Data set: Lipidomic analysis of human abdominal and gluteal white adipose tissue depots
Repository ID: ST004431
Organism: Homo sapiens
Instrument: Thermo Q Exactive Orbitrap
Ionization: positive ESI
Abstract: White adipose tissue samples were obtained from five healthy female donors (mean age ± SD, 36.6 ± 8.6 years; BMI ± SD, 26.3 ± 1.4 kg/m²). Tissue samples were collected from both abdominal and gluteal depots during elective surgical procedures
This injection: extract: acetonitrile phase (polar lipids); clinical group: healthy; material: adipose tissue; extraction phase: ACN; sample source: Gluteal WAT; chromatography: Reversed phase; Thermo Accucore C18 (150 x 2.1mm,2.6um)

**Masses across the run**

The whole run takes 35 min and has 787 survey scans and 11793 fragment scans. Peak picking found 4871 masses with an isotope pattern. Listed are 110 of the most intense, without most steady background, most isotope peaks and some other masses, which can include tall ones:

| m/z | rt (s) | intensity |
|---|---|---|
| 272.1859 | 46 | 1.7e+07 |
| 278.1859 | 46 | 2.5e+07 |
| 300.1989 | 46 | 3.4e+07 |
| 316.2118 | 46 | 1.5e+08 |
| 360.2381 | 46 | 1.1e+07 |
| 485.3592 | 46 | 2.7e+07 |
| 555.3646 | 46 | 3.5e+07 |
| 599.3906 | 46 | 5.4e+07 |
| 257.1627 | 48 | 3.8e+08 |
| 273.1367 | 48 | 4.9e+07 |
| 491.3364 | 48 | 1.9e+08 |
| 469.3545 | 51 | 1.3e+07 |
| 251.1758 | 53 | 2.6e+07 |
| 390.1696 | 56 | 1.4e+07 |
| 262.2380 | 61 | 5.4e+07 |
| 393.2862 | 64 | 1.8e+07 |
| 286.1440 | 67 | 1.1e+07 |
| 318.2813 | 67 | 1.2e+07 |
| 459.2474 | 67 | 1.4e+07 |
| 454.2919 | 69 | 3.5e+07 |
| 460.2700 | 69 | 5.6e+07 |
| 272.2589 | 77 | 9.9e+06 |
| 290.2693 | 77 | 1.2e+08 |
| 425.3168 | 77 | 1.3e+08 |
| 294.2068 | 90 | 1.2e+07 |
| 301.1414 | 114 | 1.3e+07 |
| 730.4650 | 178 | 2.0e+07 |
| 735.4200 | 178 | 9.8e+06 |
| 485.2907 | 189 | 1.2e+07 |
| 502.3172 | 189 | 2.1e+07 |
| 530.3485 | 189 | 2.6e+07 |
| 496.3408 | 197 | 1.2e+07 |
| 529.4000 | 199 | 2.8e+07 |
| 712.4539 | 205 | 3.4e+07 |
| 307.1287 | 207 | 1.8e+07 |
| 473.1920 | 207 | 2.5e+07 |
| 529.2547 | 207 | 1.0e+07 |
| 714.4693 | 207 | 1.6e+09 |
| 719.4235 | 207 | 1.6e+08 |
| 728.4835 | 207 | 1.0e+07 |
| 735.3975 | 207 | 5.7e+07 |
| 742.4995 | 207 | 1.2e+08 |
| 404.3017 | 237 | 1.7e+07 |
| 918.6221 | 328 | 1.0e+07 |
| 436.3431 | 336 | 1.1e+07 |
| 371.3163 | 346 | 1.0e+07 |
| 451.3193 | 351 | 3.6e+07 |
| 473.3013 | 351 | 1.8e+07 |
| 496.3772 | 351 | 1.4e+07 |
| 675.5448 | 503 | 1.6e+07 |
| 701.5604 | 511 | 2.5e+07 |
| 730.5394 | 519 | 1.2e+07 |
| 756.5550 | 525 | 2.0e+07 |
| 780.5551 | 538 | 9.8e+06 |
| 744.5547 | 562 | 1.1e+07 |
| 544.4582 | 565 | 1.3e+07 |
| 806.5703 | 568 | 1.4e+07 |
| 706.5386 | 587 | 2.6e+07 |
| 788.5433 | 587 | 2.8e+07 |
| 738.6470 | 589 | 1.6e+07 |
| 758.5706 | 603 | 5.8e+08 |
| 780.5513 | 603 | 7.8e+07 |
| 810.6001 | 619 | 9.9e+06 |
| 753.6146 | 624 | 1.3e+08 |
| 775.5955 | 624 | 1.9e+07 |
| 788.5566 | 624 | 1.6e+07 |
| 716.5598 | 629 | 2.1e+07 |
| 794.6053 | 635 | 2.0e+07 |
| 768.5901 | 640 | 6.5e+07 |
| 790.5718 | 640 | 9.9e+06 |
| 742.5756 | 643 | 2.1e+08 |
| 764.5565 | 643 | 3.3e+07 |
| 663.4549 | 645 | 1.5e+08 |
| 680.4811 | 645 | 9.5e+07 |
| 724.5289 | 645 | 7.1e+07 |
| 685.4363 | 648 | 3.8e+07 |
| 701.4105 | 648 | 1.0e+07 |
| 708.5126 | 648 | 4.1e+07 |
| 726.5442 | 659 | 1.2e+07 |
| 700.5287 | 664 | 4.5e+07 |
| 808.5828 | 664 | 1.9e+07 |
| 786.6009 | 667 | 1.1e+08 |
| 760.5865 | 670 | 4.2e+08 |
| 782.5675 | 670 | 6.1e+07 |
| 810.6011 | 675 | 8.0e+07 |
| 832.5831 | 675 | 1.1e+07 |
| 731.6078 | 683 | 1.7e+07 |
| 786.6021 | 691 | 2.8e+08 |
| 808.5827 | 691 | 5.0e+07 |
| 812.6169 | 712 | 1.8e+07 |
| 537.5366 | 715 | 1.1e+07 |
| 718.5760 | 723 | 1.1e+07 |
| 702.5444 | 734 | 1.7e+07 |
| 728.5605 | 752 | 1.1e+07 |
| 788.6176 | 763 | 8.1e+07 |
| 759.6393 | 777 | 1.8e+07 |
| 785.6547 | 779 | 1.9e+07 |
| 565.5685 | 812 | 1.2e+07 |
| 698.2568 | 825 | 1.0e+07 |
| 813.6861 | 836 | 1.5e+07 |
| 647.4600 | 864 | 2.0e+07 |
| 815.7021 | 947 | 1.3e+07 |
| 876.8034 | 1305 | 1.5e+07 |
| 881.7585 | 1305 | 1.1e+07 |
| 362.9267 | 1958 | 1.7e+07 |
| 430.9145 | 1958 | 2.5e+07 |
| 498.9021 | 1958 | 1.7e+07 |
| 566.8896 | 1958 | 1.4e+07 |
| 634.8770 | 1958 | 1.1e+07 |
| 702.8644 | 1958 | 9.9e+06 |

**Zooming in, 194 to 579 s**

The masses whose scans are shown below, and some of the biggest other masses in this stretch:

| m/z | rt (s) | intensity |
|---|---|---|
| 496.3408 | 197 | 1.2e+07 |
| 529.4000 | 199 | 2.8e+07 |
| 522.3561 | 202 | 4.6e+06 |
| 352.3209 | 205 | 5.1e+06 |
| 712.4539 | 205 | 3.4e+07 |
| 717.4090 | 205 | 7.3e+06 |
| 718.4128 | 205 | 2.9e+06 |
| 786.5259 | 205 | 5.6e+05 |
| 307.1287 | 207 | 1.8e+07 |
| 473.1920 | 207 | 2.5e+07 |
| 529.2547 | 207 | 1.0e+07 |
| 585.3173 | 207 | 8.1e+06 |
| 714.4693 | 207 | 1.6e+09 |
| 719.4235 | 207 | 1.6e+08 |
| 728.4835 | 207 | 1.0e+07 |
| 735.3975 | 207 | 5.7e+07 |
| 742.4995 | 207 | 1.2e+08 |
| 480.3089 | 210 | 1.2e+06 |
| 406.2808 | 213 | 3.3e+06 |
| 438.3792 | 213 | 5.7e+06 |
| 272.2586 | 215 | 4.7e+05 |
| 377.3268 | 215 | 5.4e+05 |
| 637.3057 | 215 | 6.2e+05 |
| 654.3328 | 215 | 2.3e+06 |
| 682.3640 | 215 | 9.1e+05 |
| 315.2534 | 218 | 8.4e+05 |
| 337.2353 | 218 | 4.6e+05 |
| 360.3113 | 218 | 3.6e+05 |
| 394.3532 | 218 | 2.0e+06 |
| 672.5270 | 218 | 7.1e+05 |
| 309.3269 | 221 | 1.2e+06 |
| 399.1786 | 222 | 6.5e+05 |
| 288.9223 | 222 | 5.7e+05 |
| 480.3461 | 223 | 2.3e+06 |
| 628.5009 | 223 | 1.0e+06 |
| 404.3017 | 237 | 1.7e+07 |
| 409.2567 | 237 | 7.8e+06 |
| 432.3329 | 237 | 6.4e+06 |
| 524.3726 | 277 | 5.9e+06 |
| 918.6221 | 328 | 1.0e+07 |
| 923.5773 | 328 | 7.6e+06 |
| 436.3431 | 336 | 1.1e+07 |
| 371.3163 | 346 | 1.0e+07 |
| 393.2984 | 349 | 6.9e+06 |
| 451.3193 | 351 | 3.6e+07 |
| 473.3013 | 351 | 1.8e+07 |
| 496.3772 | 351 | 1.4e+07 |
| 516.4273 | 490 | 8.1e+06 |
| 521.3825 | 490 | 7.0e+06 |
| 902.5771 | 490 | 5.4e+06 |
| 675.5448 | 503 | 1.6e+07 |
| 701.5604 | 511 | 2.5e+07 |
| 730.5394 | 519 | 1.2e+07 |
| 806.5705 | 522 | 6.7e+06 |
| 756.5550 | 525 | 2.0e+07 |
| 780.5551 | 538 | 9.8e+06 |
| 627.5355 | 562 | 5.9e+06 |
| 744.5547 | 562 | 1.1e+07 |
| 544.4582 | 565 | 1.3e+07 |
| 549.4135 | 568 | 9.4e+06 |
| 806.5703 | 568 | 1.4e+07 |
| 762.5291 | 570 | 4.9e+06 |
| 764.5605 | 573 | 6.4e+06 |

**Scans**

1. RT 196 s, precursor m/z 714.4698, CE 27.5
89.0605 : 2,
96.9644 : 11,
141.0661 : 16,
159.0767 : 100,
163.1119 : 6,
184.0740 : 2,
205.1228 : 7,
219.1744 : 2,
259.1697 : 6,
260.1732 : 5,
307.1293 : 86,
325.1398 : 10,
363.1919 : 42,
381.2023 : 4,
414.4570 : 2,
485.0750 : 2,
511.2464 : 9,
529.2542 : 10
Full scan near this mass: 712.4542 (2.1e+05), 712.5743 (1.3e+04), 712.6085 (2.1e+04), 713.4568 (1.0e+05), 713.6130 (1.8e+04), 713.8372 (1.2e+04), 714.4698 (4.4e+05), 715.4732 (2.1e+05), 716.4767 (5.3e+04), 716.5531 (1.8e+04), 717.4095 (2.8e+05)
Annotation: [M+NH4]+ of C40H60N2O8, probably Antioxidant 697, CC(C)(C)c1cc(CCC(=O)OCCNC(=O)C(=O)NCCOC(=O)CCc2cc(C(C)(C)C)c(O)c(C(C)(C)C)c2)cc(C(C)(C)C)c1O. (p = 0.76). Class: Carboxylic acids and derivatives.
Chance of each structure for C40H60N2O8 [M+NH4]+: Antioxidant 697, CC(C)(C)c1cc(CCC(=O)OCCNC(=O)C(=O)NCCOC(=O)CCc2cc(C(C)(C)C)c(O)c(C(C)(C)C)c2)cc(C(C)(C)C)c1O (76%); other (24%)
Annotated peaks: 141.0661: C6H9N2O2+; 159.0767: C6H11N2O3+; 163.1119: C11H15O+; 205.1228: C13H17O2+; 259.1697: C17H23O2+; 307.1293: C15H19N2O5+; 325.1398: C15H21N2O6+; 363.1919: C19H27N2O5+

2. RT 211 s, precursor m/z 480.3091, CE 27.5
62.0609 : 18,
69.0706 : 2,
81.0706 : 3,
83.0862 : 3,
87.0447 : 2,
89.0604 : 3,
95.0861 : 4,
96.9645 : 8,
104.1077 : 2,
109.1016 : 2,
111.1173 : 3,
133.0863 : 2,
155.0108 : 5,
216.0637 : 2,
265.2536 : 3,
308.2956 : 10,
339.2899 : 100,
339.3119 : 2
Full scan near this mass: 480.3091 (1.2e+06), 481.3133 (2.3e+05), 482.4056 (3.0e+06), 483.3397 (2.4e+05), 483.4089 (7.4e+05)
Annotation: Lipid: LPE 18:1 (C23H46NO7P, [M+H]+).
Annotated peaks: 62.0609: C2H8NO+; 95.0861: C7H11+; 155.0108: C3H8O5P+; 308.2956: C20H38NO+; 339.2899: C21H39O3+

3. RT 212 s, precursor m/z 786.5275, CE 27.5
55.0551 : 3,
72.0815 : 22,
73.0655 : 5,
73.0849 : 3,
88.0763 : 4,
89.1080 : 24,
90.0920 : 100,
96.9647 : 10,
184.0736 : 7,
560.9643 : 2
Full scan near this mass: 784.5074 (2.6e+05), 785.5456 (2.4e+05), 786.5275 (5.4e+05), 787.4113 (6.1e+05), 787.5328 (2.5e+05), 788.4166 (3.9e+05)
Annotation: Small ions: 90.0920 C4H12NO+, 89.1080 C4H13N2+, 72.0815 C4H10N+.

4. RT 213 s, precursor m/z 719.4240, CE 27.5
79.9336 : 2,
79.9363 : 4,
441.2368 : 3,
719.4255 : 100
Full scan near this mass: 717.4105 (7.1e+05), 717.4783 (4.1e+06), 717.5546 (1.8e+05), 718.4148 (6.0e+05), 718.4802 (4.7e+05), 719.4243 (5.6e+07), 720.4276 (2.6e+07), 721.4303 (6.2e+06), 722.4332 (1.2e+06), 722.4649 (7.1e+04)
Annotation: This mass peaks at the same time as that of scan 1, and together they fit one molecule, C40H60N2O8, as [M+NH4]+ there and [M+Na]+ here. The ion is then C40H60N2NaO8+.

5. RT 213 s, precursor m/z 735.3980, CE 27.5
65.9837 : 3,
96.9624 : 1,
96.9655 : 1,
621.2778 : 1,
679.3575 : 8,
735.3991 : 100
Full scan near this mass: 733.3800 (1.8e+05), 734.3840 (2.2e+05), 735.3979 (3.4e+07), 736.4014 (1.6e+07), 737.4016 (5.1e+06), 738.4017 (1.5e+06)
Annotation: This mass peaks at the same time as that of scan 1, and together they fit one molecule, C40H60N2O8, as [M+NH4]+ there and [M+K]+ here. That would make the ion C40H60KN2O8+.

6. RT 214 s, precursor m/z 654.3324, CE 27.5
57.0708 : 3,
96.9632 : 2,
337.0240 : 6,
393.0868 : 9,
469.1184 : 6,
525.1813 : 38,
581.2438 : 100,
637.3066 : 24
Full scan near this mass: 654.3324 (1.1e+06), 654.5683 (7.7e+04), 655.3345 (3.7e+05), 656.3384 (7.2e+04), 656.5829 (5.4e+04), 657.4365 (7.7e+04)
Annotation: Ion formula probably C33H54NO8P2+. (p = 0.58).
Chance of each structure for C33H50O8P2 [M+NH4]+: CC(C)(C)c1ccc(OP2(=O)OCC3(CO2)COP(=O)(Oc2ccc(C(C)(C)C)cc2C(C)(C)C)OC3)c(C(C)(C)C)c1 (29%); other (71%)
Annotated peaks: 337.0240: C11H15O8P2+; 393.0868: C15H23O8P2+; 469.1184: C21H27O8P2+; 525.1813: C25H35O8P2+; 581.2438: C29H43O8P2+ (loss of C4H11N); 637.3066: C33H51O8P2+ (loss of NH3)

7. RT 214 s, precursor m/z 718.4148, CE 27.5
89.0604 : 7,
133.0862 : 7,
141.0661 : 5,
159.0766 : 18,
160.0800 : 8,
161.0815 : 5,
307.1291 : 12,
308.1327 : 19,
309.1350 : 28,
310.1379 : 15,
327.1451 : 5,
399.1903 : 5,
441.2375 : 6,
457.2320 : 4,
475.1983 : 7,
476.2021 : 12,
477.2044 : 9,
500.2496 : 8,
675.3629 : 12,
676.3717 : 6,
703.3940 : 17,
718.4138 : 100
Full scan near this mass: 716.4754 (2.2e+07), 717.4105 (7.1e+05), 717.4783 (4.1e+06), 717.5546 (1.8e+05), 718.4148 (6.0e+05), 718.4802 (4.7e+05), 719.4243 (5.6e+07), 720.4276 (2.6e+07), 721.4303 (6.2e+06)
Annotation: Small ions: 161.0815 C7H13O4+, 159.0766 C6H11N2O3+, 141.0661 C6H9N2O2+, 133.0862 C6H13O3+, 89.0604 C4H9O2+. Often a marker: 133.0862 (polyethylene glycol unit), 89.0604 (polyethylene glycol unit); isomers are possible.

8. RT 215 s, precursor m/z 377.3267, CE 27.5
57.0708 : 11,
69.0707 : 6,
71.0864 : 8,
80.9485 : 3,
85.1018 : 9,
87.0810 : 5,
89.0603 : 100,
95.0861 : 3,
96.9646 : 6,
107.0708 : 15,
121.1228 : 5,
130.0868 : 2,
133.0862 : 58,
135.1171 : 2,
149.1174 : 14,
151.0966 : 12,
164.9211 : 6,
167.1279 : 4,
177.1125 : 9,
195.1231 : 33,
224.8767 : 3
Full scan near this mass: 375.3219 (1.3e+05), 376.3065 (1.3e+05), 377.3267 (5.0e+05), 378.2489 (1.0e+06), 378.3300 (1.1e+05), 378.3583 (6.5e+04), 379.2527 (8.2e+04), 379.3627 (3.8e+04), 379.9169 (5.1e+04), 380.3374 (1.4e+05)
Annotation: Tentatively 2-[2-[2-(2-tridecoxyethoxy)ethoxy]ethoxy]ethanol, CCCCCCCCCCCCCOCCOCCOCCOCCO or a related isomer (C21H44O5, [M+H]+). (p = 0.56). Class: Organooxygen compounds.
Annotated peaks: 57.0708: C4H9+; 69.0707: C5H9+; 71.0864: C5H11+; 85.1018: C6H13+; 87.0810: C5H11O+; 107.0708: C4H11O3+; 149.1174: C7H17O3+; 151.0966: C6H15O4+; 195.1231: C8H19O5+

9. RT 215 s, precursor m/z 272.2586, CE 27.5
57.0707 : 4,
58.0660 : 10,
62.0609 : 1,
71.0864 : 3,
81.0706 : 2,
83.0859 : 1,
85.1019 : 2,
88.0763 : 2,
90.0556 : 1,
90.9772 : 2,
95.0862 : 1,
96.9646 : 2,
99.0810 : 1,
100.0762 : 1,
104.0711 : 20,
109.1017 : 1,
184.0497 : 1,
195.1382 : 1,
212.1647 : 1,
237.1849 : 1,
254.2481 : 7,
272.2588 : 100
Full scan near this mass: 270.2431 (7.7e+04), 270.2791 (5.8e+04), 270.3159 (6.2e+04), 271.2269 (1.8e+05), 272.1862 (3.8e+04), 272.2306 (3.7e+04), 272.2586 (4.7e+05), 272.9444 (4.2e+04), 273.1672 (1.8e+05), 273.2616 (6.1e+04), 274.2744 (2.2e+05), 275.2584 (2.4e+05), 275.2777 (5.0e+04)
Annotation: Likely 2-(Dodecyldimethylammonio)acetate, CCCCCCCCCCCC[N+](C)(C)CC(=O)[O-] or a close isomer (C16H33NO2, [M+H]+). (p = 0.72).
Annotated peaks: 57.0707: C4H9+; 58.0660: C3H8N+; 62.0609: C2H8NO+; 71.0864: C5H11+; 81.0706: C6H9+; 83.0859: C6H11+; 85.1019: C6H13+; 88.0763: C4H10NO+; 90.0556: C3H8NO2+; 95.0862: C7H11+; 104.0711: C4H10NO2+; 109.1017: C8H13+; 254.2481: C16H32NO+ (loss of H2O); 272.2588: C16H34NO2+ precursor

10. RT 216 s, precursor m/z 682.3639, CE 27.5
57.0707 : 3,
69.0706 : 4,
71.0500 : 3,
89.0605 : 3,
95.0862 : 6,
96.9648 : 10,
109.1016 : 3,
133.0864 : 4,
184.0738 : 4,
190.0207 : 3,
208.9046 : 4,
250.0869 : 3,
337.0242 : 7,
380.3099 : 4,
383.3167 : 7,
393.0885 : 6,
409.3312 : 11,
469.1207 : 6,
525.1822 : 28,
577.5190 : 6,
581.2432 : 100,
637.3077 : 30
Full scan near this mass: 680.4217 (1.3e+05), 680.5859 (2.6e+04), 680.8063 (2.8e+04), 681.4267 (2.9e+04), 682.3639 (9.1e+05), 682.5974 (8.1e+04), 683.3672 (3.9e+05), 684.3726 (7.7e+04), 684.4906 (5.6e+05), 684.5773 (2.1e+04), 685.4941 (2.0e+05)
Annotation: Mass differences fit C2H7N to 637.3077. Small ions: 95.0862 C7H11+. Candidate ion formulas, none certain: C29H57NNaO15+, score 0.14.

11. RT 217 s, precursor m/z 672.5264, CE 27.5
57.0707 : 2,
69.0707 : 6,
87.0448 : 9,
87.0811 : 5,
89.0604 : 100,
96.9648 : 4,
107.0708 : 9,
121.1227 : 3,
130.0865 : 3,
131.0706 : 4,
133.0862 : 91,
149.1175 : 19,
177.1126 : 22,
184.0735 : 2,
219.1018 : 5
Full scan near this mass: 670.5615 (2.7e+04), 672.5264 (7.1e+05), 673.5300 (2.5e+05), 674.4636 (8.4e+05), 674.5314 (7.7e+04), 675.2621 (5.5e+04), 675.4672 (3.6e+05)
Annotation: Tentatively CCCCCCCCCCCCCCOCCOCCOCCOCCOCCOCCOCCOCCOCCOCCO or a related isomer (C34H70O11, [M+NH4]+). (p = 0.56). Class: Organooxygen compounds.
Annotated peaks: 69.0707: C5H9+; 87.0448: C4H7O2+; 87.0811: C5H11O+; 89.0604: C4H9O2+; 107.0708: C4H11O3+; 133.0862: C6H13O3+; 149.1175: C7H17O3+; 177.1126: C8H17O4+; 219.1018: C13H15O3+

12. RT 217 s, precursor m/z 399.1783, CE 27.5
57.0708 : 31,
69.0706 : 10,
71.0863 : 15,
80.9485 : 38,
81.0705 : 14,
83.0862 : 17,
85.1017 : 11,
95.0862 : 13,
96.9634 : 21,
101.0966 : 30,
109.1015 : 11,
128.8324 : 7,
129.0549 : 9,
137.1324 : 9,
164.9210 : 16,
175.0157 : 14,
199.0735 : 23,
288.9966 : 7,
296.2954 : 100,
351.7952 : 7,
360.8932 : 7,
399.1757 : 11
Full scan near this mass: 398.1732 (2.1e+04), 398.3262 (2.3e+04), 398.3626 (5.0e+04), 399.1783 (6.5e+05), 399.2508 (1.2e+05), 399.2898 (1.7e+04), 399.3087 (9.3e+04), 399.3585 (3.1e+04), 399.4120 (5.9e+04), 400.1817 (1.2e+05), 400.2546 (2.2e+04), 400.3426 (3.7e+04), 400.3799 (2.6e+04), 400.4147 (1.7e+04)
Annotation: Ion formula C18H32KO7+; adduct and structure open. (p = 0.97). Class: Carboxylic acids and derivatives. This ion alone may not settle the call.
Annotated peaks: 57.0708: C4H9+; 69.0706: C5H9+; 71.0863: C5H11+; 81.0705: C6H9+; 83.0862: C6H11+; 85.1017: C6H13+; 95.0862: C7H11+; 101.0966: C6H13O+; 109.1015: C8H13+; 129.0549: C6H9O3+; 137.1324: C10H17+; 175.0157: C8H8KO2+; 199.0735: C8H16KO3+; 399.1757: C18H32KO7+ precursor

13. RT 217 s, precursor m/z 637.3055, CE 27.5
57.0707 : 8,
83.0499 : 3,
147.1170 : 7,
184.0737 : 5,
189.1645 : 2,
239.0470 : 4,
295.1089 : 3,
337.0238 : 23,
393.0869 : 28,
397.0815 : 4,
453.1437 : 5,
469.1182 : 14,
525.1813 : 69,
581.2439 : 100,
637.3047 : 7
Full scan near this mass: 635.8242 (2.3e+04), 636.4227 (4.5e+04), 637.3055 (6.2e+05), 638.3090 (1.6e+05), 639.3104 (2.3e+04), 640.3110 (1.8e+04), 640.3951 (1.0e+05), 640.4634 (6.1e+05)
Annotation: Comes out with scan 6, whose fragments include this mass, so it may be a piece formed before the scan. Without that clue: Ion formula probably C33H51O8P2+. (p = 0.77). Class: Organic phosphoric acids and derivatives.
Annotated peaks: 57.0707: C4H9+; 147.1170: C11H15+; 239.0470: C11H12O4P+; 393.0869: C15H23O8P2+; 469.1182: C21H27O8P2+; 525.1813: C25H35O8P2+; 581.2439: C29H43O8P2+ (loss of C4H8); 637.3047: C33H51O8P2+ precursor

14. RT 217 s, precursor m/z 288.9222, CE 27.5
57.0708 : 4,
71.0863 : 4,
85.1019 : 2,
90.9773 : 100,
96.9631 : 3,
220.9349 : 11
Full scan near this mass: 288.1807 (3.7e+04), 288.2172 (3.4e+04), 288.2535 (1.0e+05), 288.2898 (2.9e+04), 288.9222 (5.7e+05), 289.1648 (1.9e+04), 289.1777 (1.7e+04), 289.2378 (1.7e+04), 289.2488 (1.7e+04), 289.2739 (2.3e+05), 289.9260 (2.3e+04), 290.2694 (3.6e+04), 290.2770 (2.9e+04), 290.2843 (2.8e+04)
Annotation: Reads as inorganic or metal-containing ion. (p = 0.80)

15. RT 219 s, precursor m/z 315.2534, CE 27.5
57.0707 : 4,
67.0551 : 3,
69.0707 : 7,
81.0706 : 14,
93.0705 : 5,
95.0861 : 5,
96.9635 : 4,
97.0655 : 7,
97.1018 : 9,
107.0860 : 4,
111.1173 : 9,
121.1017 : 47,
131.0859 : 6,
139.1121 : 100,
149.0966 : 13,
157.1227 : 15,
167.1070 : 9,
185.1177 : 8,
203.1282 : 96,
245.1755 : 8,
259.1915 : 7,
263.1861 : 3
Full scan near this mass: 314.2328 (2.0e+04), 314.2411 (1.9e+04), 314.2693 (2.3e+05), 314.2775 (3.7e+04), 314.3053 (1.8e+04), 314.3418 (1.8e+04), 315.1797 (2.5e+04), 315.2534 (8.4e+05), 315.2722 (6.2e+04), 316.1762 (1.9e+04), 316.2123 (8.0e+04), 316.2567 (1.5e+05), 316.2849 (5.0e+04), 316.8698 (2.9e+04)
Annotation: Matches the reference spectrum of Dibutyl sebacate. Formula C18H34O4, ion [M+H]+, structure C(CCCCCCCC(=O)OCCCC)C(=O)OCCCC. Belongs to Fatty Acyls.
Annotated peaks: 57.0707: C4H9+ (piece *CCCC); 67.0551: C5H7+; 69.0707: C5H9+; 81.0706: C6H9+; 93.0705: C7H9+; 95.0861: C7H11+; 97.0655: C6H9O+; 97.1018: C7H13+; 107.0860: C8H11+; 111.1173: C8H15+; 121.1017: C9H13+; 131.0859: C10H11+; 139.1121: C9H15O+; 149.0966: C10H13O+; 157.1227: C9H17O2+ (piece *CCCCC(=O)OCCCC); 167.1070: C10H15O2+; 185.1177: C10H17O3+; 203.1282: C10H19O4+; 259.1915: C14H27O4+ (piece *OC(=O)CCCCCCCCC(=O)OCCCC)

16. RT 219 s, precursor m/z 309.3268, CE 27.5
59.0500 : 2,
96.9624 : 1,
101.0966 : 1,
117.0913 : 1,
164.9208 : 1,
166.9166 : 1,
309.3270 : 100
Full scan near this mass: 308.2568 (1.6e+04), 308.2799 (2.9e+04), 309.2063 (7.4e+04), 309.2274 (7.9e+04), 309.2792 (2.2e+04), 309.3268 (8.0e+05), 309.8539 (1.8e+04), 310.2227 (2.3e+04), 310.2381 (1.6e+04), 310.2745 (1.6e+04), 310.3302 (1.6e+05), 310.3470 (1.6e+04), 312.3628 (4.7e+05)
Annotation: Small ions: 101.0966 C6H13O+.

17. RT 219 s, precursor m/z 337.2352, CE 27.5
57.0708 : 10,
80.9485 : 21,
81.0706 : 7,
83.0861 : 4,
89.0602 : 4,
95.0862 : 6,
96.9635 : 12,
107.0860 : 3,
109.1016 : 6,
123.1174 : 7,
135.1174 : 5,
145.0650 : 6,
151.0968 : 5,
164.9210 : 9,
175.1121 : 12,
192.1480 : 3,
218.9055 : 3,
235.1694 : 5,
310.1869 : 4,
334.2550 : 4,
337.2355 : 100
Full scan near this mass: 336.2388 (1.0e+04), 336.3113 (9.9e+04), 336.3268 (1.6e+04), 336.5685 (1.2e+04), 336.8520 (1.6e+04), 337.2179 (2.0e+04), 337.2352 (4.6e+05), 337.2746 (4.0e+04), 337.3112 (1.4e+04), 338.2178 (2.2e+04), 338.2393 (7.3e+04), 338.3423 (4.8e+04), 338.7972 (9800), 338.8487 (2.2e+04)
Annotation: Comes out with scan 15, and the two masses fit one molecule, C18H34O4, as [M+H]+ there and [M+Na]+ here. The ion is then C18H34NaO4+.
Annotated peaks: 57.0708: C4H9+; 81.0706: C6H9+; 83.0861: C6H11+; 95.0862: C7H11+; 107.0860: C8H11+; 109.1016: C8H13+; 123.1174: C9H15+; 135.1174: C10H15+; 151.0968: C6H15O4+; 175.1121: C12H15O+; 235.1694: C15H23O2+; 337.2355: C18H34NaO4+ precursor

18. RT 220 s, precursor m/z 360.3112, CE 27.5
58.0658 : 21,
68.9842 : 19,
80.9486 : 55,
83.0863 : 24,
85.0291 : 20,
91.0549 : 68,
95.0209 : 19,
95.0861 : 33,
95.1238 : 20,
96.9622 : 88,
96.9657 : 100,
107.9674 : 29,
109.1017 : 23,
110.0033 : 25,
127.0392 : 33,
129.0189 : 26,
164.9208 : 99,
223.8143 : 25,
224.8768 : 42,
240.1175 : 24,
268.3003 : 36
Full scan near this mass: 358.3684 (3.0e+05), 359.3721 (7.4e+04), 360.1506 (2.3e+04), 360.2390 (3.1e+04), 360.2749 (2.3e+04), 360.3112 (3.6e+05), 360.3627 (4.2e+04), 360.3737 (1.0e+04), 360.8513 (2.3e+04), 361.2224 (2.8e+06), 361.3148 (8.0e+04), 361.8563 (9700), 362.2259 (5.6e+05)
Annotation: Small ions: 129.0189 C5H5O4+, 127.0392 C6H7O3+, 109.1017 C8H13+, 95.0861 C7H11+, 91.0549 C7H7+, 85.0291 C4H5O2+, 83.0863 C6H11+, 58.0658 C3H8N+. Often a marker: 91.0549 (benzyl or tropylium); isomers are possible.

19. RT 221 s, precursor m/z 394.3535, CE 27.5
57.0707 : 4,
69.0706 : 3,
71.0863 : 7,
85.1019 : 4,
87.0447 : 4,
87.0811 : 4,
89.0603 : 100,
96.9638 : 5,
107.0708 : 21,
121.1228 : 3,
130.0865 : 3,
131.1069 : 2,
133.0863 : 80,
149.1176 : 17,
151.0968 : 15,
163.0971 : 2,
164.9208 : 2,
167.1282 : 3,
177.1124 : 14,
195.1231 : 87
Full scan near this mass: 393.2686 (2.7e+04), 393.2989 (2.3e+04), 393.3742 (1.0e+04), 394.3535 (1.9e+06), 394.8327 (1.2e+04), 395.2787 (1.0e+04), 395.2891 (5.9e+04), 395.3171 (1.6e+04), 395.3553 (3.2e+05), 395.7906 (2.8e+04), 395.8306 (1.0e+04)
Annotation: Elutes with scan 8, and the two masses fit one molecule, C21H44O5, as [M+H]+ there and [M+NH4]+ here. So this ion is probably C21H48NO5+.
Chance of each structure for C21H44O5 [M+NH4]+: 2-[2-[2-(2-tridecoxyethoxy)ethoxy]ethoxy]ethanol, CCCCCCCCCCCCCOCCOCCOCCOCCO (9%); 2-[2-[2-(2-tridecan-7-yloxyethoxy)ethoxy]ethoxy]ethanol, CCCCCCC(CCCCCC)OCCOCCOCCOCCO (6%); CCCCCCCCCCCC(C)OCCOCCOCCOCCO (in silico) (4%); other (81%)
Annotated peaks: 57.0707: C4H9+; 71.0863: C5H11+; 85.1019: C6H13+; 87.0811: C5H11O+; 107.0708: C4H11O3+; 149.1176: C7H17O3+; 151.0968: C6H15O4+; 195.1231: C8H19O5+

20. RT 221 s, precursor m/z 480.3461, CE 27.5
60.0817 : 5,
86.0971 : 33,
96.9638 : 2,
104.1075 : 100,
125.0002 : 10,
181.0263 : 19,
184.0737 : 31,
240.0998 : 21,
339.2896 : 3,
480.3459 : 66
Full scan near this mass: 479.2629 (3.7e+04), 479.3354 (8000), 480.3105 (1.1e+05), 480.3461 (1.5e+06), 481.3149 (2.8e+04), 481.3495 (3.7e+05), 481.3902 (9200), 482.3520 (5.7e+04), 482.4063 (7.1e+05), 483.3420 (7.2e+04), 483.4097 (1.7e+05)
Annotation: Ion formula C24H51NO6P+; adduct and structure open. (p = 1.00). Class: Glycerophospholipids.
Annotated peaks: 60.0817: C3H10N+; 86.0971: C5H12N+; 104.1075: C5H14NO+; 125.0002: C2H6O4P+; 181.0263: C5H10O5P+; 184.0737: C5H15NO4P+; 240.0998: C8H19NO5P+; 480.3459: C24H51NO6P+ precursor

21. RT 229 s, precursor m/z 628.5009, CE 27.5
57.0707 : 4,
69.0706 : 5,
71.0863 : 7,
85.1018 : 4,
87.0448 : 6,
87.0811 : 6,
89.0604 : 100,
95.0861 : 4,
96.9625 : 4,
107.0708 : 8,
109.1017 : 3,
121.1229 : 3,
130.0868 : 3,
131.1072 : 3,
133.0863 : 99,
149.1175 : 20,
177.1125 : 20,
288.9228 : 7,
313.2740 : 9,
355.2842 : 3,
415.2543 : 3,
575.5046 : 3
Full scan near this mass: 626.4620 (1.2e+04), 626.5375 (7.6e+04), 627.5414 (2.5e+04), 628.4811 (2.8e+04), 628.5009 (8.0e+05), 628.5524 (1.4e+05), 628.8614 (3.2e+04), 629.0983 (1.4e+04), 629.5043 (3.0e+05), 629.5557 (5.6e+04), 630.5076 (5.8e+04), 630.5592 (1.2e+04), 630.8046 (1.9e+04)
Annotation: C32H70NO10+; most likely C32H66O10 as [M+NH4]+. No structure assigned. (p = 0.82).
Chance of each structure for C32H66O10 [M+NH4]+: CCCCCCCCCCCCCCOCCOCCOCCOCCOCCOCCOCCOCCOCCO (46%); other (54%)
Annotated peaks: 69.0706: C5H9+; 71.0863: C5H11+; 87.0448: C4H7O2+; 87.0811: C5H11O+; 89.0604: C4H9O2+; 107.0708: C4H11O3+; 133.0863: C6H13O3+; 149.1175: C7H17O3+; 177.1125: C8H17O4+; 313.2740: C19H37O3+

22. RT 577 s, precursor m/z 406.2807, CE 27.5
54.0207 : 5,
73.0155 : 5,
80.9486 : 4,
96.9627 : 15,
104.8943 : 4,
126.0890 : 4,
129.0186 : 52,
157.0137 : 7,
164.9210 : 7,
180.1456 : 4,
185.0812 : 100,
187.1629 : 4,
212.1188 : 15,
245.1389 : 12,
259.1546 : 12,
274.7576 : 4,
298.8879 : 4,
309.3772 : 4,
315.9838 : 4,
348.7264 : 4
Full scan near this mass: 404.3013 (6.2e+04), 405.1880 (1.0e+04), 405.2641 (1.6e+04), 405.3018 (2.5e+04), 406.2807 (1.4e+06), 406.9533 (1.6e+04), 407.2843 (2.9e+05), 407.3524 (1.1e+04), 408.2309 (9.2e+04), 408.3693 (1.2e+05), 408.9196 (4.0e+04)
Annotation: Tentatively CCCCCCOC(=O)C(O)(CC(=O)OCCCC)CC(=O)OCCCC or a related isomer (C20H36O7, [M+NH4]+). (p = 0.52). Class: Carboxylic acids and derivatives.
Chance of each structure for C20H36O7 [M+NH4]+: CCCCCCOC(=O)C(O)(CC(=O)OCCCC)CC(=O)OCCCC (41%); CCCCCCOC(=O)CC(O)(CC(=O)OCCCC)C(=O)OCCCC (in silico) (7%); other (52%)
Annotated peaks: 129.0186: C5H5O4+; 157.0137: C6H5O5+; 185.0812: C9H13O4+; 245.1389: C12H21O5+; 259.1546: C13H23O5+

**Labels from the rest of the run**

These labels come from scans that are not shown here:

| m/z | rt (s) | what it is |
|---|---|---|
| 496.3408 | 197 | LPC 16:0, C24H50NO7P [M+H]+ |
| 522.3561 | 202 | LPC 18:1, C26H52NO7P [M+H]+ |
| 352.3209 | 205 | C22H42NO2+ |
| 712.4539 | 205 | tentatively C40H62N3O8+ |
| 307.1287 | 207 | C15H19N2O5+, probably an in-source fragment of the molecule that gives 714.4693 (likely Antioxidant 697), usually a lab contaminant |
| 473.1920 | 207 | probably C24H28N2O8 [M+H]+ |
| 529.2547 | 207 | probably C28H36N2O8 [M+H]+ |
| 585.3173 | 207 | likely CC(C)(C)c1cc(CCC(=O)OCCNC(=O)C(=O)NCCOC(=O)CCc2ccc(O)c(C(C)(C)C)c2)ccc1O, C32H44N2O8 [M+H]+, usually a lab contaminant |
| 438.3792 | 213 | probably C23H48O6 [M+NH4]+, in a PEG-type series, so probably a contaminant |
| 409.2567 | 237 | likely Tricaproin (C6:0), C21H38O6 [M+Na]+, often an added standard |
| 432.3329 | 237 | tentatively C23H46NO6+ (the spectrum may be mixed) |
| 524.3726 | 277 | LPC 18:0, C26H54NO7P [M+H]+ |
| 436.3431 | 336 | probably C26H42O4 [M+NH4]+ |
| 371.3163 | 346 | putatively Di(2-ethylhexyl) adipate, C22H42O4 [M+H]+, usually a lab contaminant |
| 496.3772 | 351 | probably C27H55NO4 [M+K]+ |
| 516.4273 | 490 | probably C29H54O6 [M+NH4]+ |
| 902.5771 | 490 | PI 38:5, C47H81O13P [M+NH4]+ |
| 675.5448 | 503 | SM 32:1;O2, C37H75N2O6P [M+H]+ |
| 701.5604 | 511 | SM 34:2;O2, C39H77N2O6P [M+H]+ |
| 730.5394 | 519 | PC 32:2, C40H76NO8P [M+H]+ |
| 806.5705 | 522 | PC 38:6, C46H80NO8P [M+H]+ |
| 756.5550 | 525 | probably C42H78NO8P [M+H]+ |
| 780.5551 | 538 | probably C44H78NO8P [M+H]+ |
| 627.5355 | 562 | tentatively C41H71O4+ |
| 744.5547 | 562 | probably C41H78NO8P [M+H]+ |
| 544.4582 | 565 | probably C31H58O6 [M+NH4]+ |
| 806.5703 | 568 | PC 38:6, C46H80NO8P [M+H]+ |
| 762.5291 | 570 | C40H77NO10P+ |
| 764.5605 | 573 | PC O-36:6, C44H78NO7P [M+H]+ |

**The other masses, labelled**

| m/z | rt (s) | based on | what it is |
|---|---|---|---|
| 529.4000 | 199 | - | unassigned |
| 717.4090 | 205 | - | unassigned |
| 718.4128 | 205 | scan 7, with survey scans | probably an isotope peak of 717.4090 |
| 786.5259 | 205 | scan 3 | unassigned |
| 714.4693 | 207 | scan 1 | likely Antioxidant 697, C40H60N2O8 [M+NH4]+, usually a lab contaminant |
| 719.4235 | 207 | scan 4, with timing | probably [M+Na]+ of the molecule that gives 714.4693 (likely Antioxidant 697), usually a lab contaminant |
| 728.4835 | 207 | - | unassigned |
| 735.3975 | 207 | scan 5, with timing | probably [M+K]+ of the molecule that gives 714.4693 (likely Antioxidant 697), usually a lab contaminant |
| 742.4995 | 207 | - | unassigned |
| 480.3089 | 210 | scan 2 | LPE 18:1, C23H46NO7P [M+H]+ |
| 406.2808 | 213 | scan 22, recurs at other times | tentatively CCCCCCOC(=O)C(O)(CC(=O)OCCCC)CC(=O)OCCCC or an isomer, C20H36O7 [M+NH4]+, usually a lab contaminant (perhaps background, or a peak's tail) |
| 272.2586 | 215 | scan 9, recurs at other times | likely 2-(Dodecyldimethylammonio)acetate or an isomer, C16H33NO2 [M+H]+, usually a lab contaminant (perhaps background, or a peak's tail) |
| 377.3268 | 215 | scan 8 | tentatively 2-[2-[2-(2-tridecoxyethoxy)ethoxy]ethoxy]ethanol or an isomer, C21H44O5 [M+H]+, usually a lab contaminant |
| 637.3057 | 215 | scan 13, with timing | C33H51O8P2+, probably an in-source fragment of the molecule that gives 654.3328 (tentatively C33H54NO8P2+) |
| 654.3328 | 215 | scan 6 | tentatively C33H54NO8P2+ |
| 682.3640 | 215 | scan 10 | unassigned |
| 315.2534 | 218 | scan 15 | putatively Dibutyl sebacate, C18H34O4 [M+H]+, usually a lab contaminant |
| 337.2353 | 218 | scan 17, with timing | probably [M+Na]+ of the molecule that gives 315.2534 (putatively Dibutyl sebacate), usually a lab contaminant |
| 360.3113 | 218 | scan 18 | unassigned |
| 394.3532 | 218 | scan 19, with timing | probably [M+NH4]+ of the molecule that gives 377.3268 (C21H44O5), usually a lab contaminant |
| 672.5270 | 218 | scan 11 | tentatively CCCCCCCCCCCCCCOCCOCCOCCOCCOCCOCCOCCOCCOCCOCCO or an isomer, C34H70O11 [M+NH4]+, usually a lab contaminant |
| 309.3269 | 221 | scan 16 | unassigned |
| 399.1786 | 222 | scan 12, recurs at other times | probably C18H32KO7+ (perhaps background, or a peak's tail) |
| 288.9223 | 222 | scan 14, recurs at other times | probably an inorganic or metal-containing ion (perhaps background, or a peak's tail) |
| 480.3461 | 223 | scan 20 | C24H51NO6P+ |
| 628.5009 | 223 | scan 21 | probably C32H66O10 [M+NH4]+, in a PEG-type series, so probably a contaminant |
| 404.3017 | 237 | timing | probably [M+NH4]+ of the molecule that gives 409.2567 (likely Tricaproin (C6:0)), often an added standard |
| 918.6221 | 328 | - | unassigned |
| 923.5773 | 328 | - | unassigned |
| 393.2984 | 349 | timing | probably [M+Na]+ of the molecule that gives 371.3163 (putatively Di(2-ethylhexyl) adipate), usually a lab contaminant |
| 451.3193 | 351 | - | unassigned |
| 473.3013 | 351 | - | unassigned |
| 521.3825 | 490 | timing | probably [M+Na]+ of the molecule that gives 516.4273 (C29H54O6) |
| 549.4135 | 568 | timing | probably [M+Na]+ of the molecule that gives 544.4582 (C31H58O6) |

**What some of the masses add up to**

- At 207 s, 4 masses probably come from one molecule, likely Antioxidant 697 (C40H60N2O8), usually a lab contaminant: 714.4693 [M+NH4]+, 719.4235 [M+Na]+, 735.3975 [M+K]+ and 307.1287 fragment.
- At 215 s, 2 masses probably come from one molecule, tentatively 2-[2-[2-(2-tridecoxyethoxy)ethoxy]ethoxy]ethanol or an isomer (C21H44O5), usually a lab contaminant: 377.3268 [M+H]+ and 394.3532 [M+NH4]+.
- At 218 s, 2 masses probably come from one molecule, putatively Dibutyl sebacate (C18H34O4), usually a lab contaminant: 315.2534 [M+H]+ and 337.2353 [M+Na]+.
- At 237 s, 2 masses probably come from one molecule, likely Tricaproin (C6:0) (C21H38O6), often an added standard: 409.2567 [M+Na]+ and 404.3017 [M+NH4]+.
- At 346 s, 2 masses probably come from one molecule, putatively Di(2-ethylhexyl) adipate (C22H42O4), usually a lab contaminant: 371.3163 [M+H]+ and 393.2984 [M+Na]+.
- At 490 s, 2 masses probably come from one molecule, C29H54O6: 516.4273 [M+NH4]+ and 521.3825 [M+Na]+.
- At 565 s, 2 masses probably come from one molecule, C31H58O6: 544.4582 [M+NH4]+ and 549.4135 [M+Na]+.